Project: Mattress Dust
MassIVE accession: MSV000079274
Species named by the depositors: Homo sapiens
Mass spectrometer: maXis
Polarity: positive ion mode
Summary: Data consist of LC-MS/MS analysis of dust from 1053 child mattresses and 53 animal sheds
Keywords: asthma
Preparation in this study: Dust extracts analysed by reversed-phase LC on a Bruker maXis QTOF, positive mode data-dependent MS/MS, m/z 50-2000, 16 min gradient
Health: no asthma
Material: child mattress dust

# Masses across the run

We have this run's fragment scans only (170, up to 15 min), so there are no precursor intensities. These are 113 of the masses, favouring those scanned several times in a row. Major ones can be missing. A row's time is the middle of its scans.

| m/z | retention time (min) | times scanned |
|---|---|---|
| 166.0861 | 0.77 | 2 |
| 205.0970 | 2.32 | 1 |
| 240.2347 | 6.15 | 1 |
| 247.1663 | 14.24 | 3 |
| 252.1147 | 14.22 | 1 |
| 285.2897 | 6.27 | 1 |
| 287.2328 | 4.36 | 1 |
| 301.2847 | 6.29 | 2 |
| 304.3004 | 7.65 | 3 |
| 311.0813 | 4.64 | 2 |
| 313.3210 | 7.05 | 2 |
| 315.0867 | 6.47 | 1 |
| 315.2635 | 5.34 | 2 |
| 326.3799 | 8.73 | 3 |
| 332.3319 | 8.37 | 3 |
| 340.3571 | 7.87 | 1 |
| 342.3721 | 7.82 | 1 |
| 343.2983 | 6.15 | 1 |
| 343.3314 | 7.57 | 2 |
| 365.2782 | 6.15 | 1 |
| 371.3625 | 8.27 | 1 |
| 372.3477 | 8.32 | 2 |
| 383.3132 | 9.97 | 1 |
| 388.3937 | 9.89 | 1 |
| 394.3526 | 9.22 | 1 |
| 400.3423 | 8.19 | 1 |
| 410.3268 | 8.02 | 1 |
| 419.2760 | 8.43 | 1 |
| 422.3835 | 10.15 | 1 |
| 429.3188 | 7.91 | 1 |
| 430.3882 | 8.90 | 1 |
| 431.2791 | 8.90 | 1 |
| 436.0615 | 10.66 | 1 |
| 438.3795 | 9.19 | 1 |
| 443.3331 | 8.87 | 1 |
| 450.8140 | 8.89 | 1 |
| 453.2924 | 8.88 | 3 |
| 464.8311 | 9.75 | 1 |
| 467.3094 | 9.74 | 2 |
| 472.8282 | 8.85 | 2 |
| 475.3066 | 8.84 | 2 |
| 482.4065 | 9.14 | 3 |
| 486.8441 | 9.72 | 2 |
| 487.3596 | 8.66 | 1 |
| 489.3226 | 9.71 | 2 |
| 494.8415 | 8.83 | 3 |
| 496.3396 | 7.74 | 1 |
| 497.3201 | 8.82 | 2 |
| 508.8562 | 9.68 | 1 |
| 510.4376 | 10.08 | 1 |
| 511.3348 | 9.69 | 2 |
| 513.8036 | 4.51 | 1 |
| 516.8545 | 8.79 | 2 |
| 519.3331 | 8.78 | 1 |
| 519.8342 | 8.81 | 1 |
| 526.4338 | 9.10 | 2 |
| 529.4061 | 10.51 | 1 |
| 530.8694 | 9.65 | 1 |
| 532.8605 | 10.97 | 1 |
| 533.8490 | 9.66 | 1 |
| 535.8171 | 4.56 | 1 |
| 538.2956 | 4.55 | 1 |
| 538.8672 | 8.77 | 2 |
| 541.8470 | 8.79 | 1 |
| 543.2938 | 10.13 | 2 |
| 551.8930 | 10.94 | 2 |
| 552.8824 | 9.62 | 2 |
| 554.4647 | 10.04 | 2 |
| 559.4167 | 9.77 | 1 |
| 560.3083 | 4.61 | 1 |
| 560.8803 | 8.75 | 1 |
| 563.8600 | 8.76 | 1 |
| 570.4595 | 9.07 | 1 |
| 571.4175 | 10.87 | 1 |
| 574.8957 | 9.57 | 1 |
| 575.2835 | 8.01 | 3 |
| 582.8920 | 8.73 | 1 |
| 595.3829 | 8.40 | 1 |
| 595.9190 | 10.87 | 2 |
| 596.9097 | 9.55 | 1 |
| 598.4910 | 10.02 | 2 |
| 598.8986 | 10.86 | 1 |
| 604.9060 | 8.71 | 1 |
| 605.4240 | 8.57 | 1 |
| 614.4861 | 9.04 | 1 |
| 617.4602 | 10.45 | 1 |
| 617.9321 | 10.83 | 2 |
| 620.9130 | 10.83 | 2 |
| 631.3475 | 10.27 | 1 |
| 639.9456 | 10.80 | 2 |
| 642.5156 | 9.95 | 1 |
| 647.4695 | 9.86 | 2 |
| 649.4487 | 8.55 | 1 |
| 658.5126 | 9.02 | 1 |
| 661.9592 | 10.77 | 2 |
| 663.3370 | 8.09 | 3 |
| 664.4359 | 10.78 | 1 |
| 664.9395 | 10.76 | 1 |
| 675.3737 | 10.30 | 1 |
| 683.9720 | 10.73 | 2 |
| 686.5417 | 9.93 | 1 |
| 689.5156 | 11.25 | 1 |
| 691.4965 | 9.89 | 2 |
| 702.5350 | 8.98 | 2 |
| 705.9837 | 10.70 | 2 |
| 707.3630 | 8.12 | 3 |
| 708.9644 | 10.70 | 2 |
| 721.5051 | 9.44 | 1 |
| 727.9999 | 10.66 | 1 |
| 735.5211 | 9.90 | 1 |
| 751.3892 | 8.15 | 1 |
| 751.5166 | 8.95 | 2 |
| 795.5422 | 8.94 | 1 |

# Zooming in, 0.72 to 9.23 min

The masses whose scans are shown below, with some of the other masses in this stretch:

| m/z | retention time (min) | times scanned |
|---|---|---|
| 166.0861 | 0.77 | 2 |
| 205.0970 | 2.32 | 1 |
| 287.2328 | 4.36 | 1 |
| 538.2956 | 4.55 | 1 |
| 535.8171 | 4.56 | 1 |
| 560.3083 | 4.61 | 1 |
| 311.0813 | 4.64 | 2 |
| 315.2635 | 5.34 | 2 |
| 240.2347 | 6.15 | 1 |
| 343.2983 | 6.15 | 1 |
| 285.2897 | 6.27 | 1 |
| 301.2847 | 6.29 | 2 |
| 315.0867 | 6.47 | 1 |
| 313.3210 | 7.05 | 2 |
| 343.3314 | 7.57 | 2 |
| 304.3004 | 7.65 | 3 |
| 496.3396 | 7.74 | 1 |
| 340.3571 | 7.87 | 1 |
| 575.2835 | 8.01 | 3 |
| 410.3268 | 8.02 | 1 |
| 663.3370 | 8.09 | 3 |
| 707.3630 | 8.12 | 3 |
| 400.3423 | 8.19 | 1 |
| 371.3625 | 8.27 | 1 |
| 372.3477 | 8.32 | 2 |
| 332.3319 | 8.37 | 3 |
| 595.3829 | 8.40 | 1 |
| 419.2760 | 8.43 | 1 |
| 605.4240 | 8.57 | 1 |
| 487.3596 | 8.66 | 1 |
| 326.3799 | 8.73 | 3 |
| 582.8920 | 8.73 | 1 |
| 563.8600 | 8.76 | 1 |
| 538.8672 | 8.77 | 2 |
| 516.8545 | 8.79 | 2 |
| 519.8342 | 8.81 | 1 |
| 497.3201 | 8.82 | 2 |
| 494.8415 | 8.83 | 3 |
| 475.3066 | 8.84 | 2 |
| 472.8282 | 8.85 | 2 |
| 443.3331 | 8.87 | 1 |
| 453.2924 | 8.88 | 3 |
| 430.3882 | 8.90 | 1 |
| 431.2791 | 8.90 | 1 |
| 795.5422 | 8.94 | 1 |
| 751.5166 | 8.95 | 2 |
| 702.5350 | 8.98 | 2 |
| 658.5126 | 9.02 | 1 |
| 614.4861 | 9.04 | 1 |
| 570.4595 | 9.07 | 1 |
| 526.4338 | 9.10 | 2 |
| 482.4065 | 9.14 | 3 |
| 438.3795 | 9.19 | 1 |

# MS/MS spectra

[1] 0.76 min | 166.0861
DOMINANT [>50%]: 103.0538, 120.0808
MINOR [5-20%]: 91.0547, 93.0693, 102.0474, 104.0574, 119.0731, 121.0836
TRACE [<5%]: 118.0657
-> [M+H]+ of C9H11NO2; best candidate, uncertain: Phenylalanine, NC(Cc1ccccc1)C(=O)O.
Possible structures for C9H11NO2 [M+H]+ (probability):
- Phenylalanine, NC(Cc1ccccc1)C(=O)O (0.67)
- none of these (0.33)
Assigned peaks:
- m/z 91.0547 C7H7+
- m/z 93.0693 C7H9+
- m/z 103.0538 C8H7+
- m/z 120.0808 C8H10N+

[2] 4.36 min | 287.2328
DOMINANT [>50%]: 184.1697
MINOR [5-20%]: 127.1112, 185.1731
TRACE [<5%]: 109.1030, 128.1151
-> [M+H]+ of C15H30N2O3, probably carboxymethyl-dimethyl-[3-(octanoylamino)propyl]azanium, CCCCCCCC(=O)NCCC[N+](C)(C)CC(=O)[O-].
Possible structures for C15H30N2O3 [M+H]+ (probability):
- carboxymethyl-dimethyl-[3-(octanoylamino)propyl]azanium, CCCCCCCC(=O)NCCC[N+](C)(C)CC(=O)[O-] (0.82)
- none of these (0.18)
Assigned peaks:
- m/z 127.1112 C8H15O+
- m/z 184.1697 C11H22NO+

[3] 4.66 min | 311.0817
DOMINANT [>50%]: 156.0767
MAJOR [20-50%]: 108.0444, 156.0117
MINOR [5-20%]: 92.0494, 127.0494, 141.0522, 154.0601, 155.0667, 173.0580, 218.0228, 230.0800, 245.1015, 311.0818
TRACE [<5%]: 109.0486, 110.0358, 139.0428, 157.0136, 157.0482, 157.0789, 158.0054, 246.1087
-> [M+H]+ of C12H14N4O4S, probably Sulfadimethoxine, COc1cc(NS(=O)(=O)c2ccc(N)cc2)nc(OC)n1. Likely class: Benzene and substituted derivatives.
Possible structures for C12H14N4O4S [M+H]+ (probability):
- Sulfadimethoxine, COc1cc(NS(=O)(=O)c2ccc(N)cc2)nc(OC)n1 (0.78)
- sulphamoprine, COc1cc(OC)nc(NS(=O)(=O)c2ccc(N)cc2)n1 (0.09)
- Sulfadoxine, COc1ncnc(NS(=O)(=O)c2ccc(N)cc2)c1OC (0.05)
- none of these (0.08)
Assigned peaks:
- m/z 92.0494 C6H6N+
- m/z 108.0444 C6H6NO+
- m/z 127.0494 C5H7N2O2+
- m/z 154.0601 C6H8N3O2+
- m/z 156.0117 C6H6NO2S+
- m/z 156.0767 C6H10N3O2+
- m/z 218.0228 C6H8N3O4S+
- m/z 245.1015 C12H13N4O2+
- m/z 311.0818 C12H15N4O4S+ (precursor)

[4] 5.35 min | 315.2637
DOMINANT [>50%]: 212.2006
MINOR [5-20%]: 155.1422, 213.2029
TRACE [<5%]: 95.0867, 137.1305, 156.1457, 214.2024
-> [M+H]+ of C17H34N2O3; best candidate, uncertain: 2-[3-(decanoylamino)propyl-dimethylazaniumyl]acetate, CCCCCCCCCC(=O)NCCC[N+](C)(C)CC(=O)[O-].
Possible structures for C17H34N2O3 [M+H]+ (probability):
- 2-[3-(decanoylamino)propyl-dimethylazaniumyl]acetate, CCCCCCCCCC(=O)NCCC[N+](C)(C)CC(=O)[O-] (0.54)
- none of these (0.46)
Assigned peaks:
- m/z 155.1422 C10H19O+
- m/z 212.2006 C13H26NO+

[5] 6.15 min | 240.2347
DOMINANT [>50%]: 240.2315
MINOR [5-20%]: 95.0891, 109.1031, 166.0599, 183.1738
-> Ion formula probably C15H30NO+. A better scan would help confirm this.

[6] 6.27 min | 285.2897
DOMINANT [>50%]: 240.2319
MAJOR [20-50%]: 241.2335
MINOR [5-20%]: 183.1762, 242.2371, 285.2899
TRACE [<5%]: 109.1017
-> Likely N-[3-(Dimethylamino)propyl]dodecanamide, CCCCCCCCCCCC(=O)NCCCN(C)C or a close isomer (C17H36N2O, [M+H]+). Likely class: Fatty Acyls.
Assigned peaks:
- m/z 183.1762 C12H23O+
- m/z 240.2319 C15H30NO+
- m/z 285.2899 C17H37N2O+ (precursor)

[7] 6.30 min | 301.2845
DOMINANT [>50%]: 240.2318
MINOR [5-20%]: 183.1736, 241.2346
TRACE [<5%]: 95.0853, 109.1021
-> Likely lauramidopropyl dimethylamine oxide, CCCCCCCCCCCC(=O)NCCC[N+](C)(C)[O-] or a close isomer (C17H36N2O2, [M+H]+). Likely class: Fatty Acyls.
Assigned peaks:
- m/z 109.1021 C8H13+
- m/z 183.1736 C12H23O+
- m/z 240.2318 C15H30NO+

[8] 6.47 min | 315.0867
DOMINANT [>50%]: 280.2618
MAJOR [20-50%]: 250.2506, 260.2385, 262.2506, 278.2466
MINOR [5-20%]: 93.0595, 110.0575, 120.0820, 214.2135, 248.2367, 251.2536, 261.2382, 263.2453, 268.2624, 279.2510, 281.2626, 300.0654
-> Ion formula probably C17H15O6+. A better scan would help confirm this. Some main peaks are unassigned, so the spectrum may be mixed.

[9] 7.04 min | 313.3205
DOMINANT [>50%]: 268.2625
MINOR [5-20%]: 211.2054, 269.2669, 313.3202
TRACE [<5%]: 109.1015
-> Likely N-[3-(dimethylamino)propyl]tetradecanamide, CCCCCCCCCCCCCC(=O)NCCCN(C)C or a close isomer (C19H40N2O, [M+H]+). Likely class: Fatty Acyls.
Assigned peaks:
- m/z 211.2054 C14H27O+
- m/z 268.2625 C17H34NO+
- m/z 313.3202 C19H41N2O+ (precursor)

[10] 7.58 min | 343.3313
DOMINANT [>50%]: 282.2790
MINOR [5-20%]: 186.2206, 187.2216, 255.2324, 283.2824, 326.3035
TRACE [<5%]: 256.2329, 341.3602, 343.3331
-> Likely formula C20H42N2O2 ([M+H]+, ion C20H43N2O2+).
Assigned peaks:
- m/z 186.2206 C12H28N+
- m/z 255.2324 C16H31O2+
- m/z 282.2790 C18H36NO+
- m/z 326.3035 C20H40NO2+
- m/z 343.3331 C20H43N2O2+ (precursor)

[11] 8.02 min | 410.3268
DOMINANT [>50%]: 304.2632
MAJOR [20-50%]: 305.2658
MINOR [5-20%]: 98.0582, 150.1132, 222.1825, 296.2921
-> Ion formula probably C24H44NO4+.
Possible structures for C24H43NO4 [M+H]+ (probability):
- CCC=CCC=CCC=CCCCCCCCC(=O)NCCOCCOCCO (0.43)
- none of these (0.57)
Assigned peaks:
- m/z 98.0582 C5H8NO+
- m/z 150.1132 C6H16NO3+
- m/z 222.1825 C14H24NO+
- m/z 296.2921 C19H38NO+
- m/z 304.2632 C20H34NO+

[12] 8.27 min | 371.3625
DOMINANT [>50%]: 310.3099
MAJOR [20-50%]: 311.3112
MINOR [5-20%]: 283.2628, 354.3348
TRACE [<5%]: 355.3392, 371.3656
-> Likely formula C22H46N2O2 ([M+H]+, ion C22H47N2O2+).
Assigned peaks:
- m/z 283.2628 C18H35O2+
- m/z 310.3099 C20H40NO+
- m/z 354.3348 C22H44NO2+
- m/z 371.3656 C22H47N2O2+ (precursor)

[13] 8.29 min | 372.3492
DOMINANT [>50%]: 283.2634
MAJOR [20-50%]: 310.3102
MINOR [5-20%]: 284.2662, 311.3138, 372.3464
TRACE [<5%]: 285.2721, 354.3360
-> Likely formula C22H45NO3 ([M+H]+, ion C22H46NO3+).
Possible structures for C22H46NO3 [M]+ (probability):
- 2-hexadecanoyloxyethyl-(2-hydroxyethyl)-dimethylazanium, CCCCCCCCCCCCCCCC(=O)OCC[N+](C)(C)CCO (0.11)
- none of these (0.89)
Assigned peaks:
- m/z 283.2634 C18H35O2+
- m/z 310.3102 C20H40NO+
- m/z 372.3464 C22H46NO3+ (precursor)

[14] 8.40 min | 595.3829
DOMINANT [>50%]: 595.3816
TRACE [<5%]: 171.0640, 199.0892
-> Composition C33H55O9+; not identified further. A better scan would help confirm this.

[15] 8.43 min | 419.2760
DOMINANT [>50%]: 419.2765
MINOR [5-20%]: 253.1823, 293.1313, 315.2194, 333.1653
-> Ion formula probably C23H40NaO5+. This ion alone may not settle the call.
Assigned peaks:
- m/z 253.1823 C15H25O3+
- m/z 315.2194 C17H31O5+
- m/z 333.1653 C17H26NaO5+
- m/z 419.2765 C23H40NaO5+ (precursor)

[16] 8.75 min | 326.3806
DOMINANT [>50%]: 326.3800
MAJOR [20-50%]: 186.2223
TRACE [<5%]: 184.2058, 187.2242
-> [M]+ of C22H48N; a weak lead is Didecyl-dimethylammonium, CCCCCCCCCC[N+](C)(C)CCCCCCCCCC or something close to it. Likely class: Organonitrogen compounds. A better scan would help confirm this.
Assigned peaks:
- m/z 184.2058 C12H26N+
- m/z 186.2223 C12H28N+
- m/z 326.3800 C22H48N+ (precursor)

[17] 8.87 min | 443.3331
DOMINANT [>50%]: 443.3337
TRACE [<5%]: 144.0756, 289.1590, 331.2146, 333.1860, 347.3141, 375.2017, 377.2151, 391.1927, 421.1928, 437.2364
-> Ion formula probably C23H48NaO6+. This ion alone may not settle the call.

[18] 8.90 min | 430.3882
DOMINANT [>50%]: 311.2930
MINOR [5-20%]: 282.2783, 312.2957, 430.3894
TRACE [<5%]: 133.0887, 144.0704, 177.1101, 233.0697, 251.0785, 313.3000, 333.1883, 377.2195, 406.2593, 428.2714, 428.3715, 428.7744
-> [M]+ of C25H52NO4; a weak lead is bis(2-hydroxyethyl)-methyl-(2-octadecanoyloxyethyl)azanium, CCCCCCCCCCCCCCCCCC(=O)OCC[N+](C)(CCO)CCO or something close to it.
Assigned peaks:
- m/z 282.2783 C18H36NO+
- m/z 311.2930 C20H39O2+
- m/z 430.3894 C25H52NO4+ (precursor)

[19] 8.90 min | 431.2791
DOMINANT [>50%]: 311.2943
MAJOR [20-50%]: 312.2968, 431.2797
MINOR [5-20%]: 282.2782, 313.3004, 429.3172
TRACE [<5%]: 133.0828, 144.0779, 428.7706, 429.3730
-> Composition C26H39O5+; not identified further. A better scan would help confirm this.

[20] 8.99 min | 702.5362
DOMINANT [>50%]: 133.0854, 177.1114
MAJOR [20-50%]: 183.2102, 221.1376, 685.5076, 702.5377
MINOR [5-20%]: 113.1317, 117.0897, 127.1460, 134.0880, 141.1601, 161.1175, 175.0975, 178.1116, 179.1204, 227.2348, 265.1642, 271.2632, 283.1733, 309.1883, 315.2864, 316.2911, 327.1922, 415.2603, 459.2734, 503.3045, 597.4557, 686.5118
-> Likely formula C35H72O12 ([M+NH4]+, ion C35H76NO12+). Likely class: Organooxygen compounds.
Possible structures for C35H72O12 [M+NH4]+ (probability):
- CCCCCCCCCCCCCOCCOCCOCCOCCOCCOCCOCCOCCOCCOCCOCCO (0.32)
- CC(C)CCCCCCCCCCOCCOCCOCCOCCOCCOCCOCCOCCOCCOCCOCCO (0.04)
- none of these (0.64)
Assigned peaks:
- m/z 113.1317 C8H17+
- m/z 117.0897 C6H13O2+
- m/z 161.1175 C8H17O3+
- m/z 175.0975 C8H15O4+
- m/z 183.2102 C13H27+
- m/z 221.1376 C10H21O5+
- m/z 227.2348 C15H31O+
- m/z 265.1642 C12H25O6+
- m/z 271.2632 C17H35O2+
- m/z 283.1733 C12H27O7+
- m/z 315.2864 C19H39O3+
- m/z 327.1922 C21H27O3+
- m/z 503.3045 C22H47O12+
- m/z 597.4557 C31H65O10+
- m/z 685.5076 C35H73O12+
- m/z 686.5118 C34H72NO12+
- m/z 702.5377 C35H76NO12+ (precursor)

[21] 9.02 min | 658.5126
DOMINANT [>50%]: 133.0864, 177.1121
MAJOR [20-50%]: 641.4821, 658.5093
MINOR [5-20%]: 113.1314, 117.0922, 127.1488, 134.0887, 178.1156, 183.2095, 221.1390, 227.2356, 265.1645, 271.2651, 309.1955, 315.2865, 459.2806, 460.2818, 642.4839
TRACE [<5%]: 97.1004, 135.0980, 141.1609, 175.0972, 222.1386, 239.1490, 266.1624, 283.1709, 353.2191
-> [M+NH4]+ of C33H68O11; a weak lead is C13-Alcohol-10-ethoxylate, CCCCCCCCCCCCCOCCOCCOCCOCCOCCOCCOCCOCCOCCOCCO or something close to it. Likely class: Organooxygen compounds.
Possible structures for C33H68O11 [M+NH4]+ (probability):
- C13-Alcohol-10-ethoxylate, CCCCCCCCCCCCCOCCOCCOCCOCCOCCOCCOCCOCCOCCOCCO (0.41)
- CC(C)CCCCCCCCCCOCCOCCOCCOCCOCCOCCOCCOCCOCCOCCO (0.04)
- none of these (0.55)
Assigned peaks:
- m/z 97.1004 C7H13+
- m/z 113.1314 C8H17+
- m/z 117.0922 C6H13O2+
- m/z 127.1488 C9H19+
- m/z 175.0972 C8H15O4+
- m/z 183.2095 C13H27+
- m/z 221.1390 C10H21O5+
- m/z 227.2356 C15H31O+
- m/z 265.1645 C12H25O6+
- m/z 266.1624 C11H24NO6+
- m/z 271.2651 C17H35O2+
- m/z 283.1709 C19H23O2+
- m/z 315.2865 C19H39O3+
- m/z 353.2191 C16H33O8+
- m/z 459.2806 C20H43O11+
- m/z 641.4821 C33H69O11+
- m/z 642.4839 C32H68NO11+
- m/z 658.5093 C33H72NO11+ (precursor)

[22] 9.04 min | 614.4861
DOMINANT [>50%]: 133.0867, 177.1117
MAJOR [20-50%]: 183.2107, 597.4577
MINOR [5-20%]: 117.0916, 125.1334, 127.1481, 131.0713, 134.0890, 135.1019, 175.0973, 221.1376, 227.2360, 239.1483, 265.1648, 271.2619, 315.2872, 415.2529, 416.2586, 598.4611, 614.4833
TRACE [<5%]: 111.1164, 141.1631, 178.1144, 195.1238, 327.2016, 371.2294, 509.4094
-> [M+NH4]+ of C31H64O10; a weak lead is CCCCCCCCCCCCCOCCOCCOCCOCCOCCOCCOCCOCCOCCO or something close to it. Likely class: Organooxygen compounds.
Possible structures for C31H64O10 [M+NH4]+ (probability):
- CCCCCCCCCCCCCOCCOCCOCCOCCOCCOCCOCCOCCOCCO (0.37)
- CC(C)CCCCCCCCCCOCCOCCOCCOCCOCCOCCOCCOCCOCCO (0.06)
- CCCCCCCCCCC(C)COCCOCCOCCOCCOCCOCCOCCOCCOCCO (0.04)
- none of these (0.53)
Assigned peaks:
- m/z 117.0916 C6H13O2+
- m/z 125.1334 C9H17+
- m/z 127.1481 C9H19+
- m/z 131.0713 C6H11O3+
- m/z 135.1019 C6H15O3+
- m/z 141.1631 C10H21+
- m/z 175.0973 C8H15O4+
- m/z 183.2107 C13H27+
- m/z 221.1376 C10H21O5+
- m/z 227.2360 C15H31O+
- m/z 239.1483 C10H23O6+
- m/z 265.1648 C12H25O6+
- m/z 271.2619 C17H35O2+
- m/z 315.2872 C19H39O3+
- m/z 371.2294 C16H35O9+
- m/z 415.2529 C18H39O10+
- m/z 597.4577 C31H65O10+
- m/z 614.4833 C31H68NO10+ (precursor)

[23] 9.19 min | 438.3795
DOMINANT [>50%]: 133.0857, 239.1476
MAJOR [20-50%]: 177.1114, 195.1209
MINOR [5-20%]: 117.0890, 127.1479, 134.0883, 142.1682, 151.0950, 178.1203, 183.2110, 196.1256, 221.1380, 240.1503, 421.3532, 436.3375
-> Likely formula C23H48O6 ([M+NH4]+, ion C23H52NO6+). Likely class: Organooxygen compounds.
Possible structures for C23H48O6 [M+NH4]+ (probability):
- 2-[2-[2-[2-(2-tridecoxyethoxy)ethoxy]ethoxy]ethoxy]ethanol, CCCCCCCCCCCCCOCCOCCOCCOCCOCCO (0.13)
- CCCCCCCCCCCC(C)OCCOCCOCCOCCOCCO (in silico) (0.12)
- none of these (0.75)
Assigned peaks:
- m/z 127.1479 C9H19+
- m/z 151.0950 C6H15O4+
- m/z 183.2110 C13H27+
- m/z 195.1209 C8H19O5+
- m/z 239.1476 C10H23O6+
- m/z 421.3532 C23H49O6+

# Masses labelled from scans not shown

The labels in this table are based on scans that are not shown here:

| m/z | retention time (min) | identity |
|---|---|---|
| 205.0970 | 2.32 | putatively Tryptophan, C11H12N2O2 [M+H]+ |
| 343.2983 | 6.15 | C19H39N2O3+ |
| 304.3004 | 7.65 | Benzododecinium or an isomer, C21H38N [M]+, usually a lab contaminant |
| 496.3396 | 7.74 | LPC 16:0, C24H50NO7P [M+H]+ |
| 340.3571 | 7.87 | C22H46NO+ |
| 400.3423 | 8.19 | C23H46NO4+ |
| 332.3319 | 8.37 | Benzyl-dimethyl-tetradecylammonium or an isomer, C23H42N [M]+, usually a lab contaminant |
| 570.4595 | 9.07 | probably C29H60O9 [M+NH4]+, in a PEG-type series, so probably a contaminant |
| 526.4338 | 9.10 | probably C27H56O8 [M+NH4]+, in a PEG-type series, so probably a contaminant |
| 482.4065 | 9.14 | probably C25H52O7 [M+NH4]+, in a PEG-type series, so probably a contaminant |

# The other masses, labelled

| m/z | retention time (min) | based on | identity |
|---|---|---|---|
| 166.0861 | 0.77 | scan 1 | tentatively Phenylalanine, C9H11NO2 [M+H]+ |
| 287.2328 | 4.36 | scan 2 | likely carboxymethyl-dimethyl-[3-(octanoylamino)propyl]azanium, C15H30N2O3 [M+H]+, usually a lab contaminant |
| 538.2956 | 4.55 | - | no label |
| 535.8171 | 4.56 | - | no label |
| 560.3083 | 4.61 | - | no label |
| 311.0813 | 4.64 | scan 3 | likely Sulfadimethoxine, C12H14N4O4S [M+H]+, often an added standard |
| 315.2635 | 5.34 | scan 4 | tentatively 2-[3-(decanoylamino)propyl-dimethylazaniumyl]acetate, C17H34N2O3 [M+H]+, usually a lab contaminant |
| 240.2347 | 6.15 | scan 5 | tentatively C15H30NO+ |
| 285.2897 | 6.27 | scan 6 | likely N-[3-(Dimethylamino)propyl]dodecanamide or an isomer, C17H36N2O [M+H]+, usually a lab contaminant |
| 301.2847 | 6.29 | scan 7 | likely lauramidopropyl dimethylamine oxide or an isomer, C17H36N2O2 [M+H]+, usually a lab contaminant |
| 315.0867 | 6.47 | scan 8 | tentatively C17H15O6+ (the spectrum may be mixed) |
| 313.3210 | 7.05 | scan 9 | likely N-[3-(dimethylamino)propyl]tetradecanamide or an isomer, C19H40N2O [M+H]+, usually a lab contaminant |
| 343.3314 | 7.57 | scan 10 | probably C20H42N2O2 [M+H]+ |
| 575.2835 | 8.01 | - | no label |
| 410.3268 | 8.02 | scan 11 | tentatively C24H44NO4+ |
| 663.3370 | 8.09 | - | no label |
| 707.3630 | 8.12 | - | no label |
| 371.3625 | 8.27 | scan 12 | probably C22H46N2O2 [M+H]+ |
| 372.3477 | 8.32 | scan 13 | probably C22H45NO3 [M+H]+ |
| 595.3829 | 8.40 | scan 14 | probably C33H55O9+ |
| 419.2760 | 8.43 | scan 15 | tentatively C23H40NaO5+ |
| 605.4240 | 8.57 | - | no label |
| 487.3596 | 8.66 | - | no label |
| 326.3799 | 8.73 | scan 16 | tentatively Didecyl-dimethylammonium or an isomer, C22H48N [M]+, usually a lab contaminant |
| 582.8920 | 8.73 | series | likely an ethoxylated polymer, one of a series with steps of C2H4O |
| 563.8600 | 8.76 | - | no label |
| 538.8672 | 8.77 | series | likely an ethoxylated polymer, one of a series with steps of C2H4O |
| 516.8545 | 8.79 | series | likely an ethoxylated polymer, one of a series with steps of C2H4O |
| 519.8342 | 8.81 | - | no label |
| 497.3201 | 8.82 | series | likely an ethoxylated polymer, one of a series with steps of C2H4O |
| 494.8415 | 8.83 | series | likely an ethoxylated polymer, one of a series with steps of C2H4O |
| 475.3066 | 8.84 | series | likely an ethoxylated polymer, one of a series with steps of C2H4O |
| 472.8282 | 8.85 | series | likely an ethoxylated polymer, one of a series with steps of C2H4O |
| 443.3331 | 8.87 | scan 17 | tentatively C23H48NaO6+ |
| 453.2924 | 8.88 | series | likely an ethoxylated polymer, one of a series with steps of C2H4O |
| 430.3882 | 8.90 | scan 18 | tentatively bis(2-hydroxyethyl)-methyl-(2-octadecanoyloxyethyl)azanium or an isomer, C25H52NO4 [M]+, usually a lab contaminant |
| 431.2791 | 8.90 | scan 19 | probably C26H39O5+, in a PEG-type series, so probably a contaminant |
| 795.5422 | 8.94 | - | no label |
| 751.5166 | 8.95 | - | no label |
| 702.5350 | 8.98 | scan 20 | probably C35H72O12 [M+NH4]+, in a PEG-type series, so probably a contaminant |
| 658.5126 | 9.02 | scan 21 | tentatively C13-Alcohol-10-ethoxylate or an isomer, C33H68O11 [M+NH4]+, usually a lab contaminant |
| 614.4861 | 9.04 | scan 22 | tentatively CCCCCCCCCCCCCOCCOCCOCCOCCOCCOCCOCCOCCOCCO or an isomer, C31H64O10 [M+NH4]+, usually a lab contaminant |
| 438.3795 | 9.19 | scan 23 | probably C23H48O6 [M+NH4]+, in a PEG-type series, so probably a contaminant |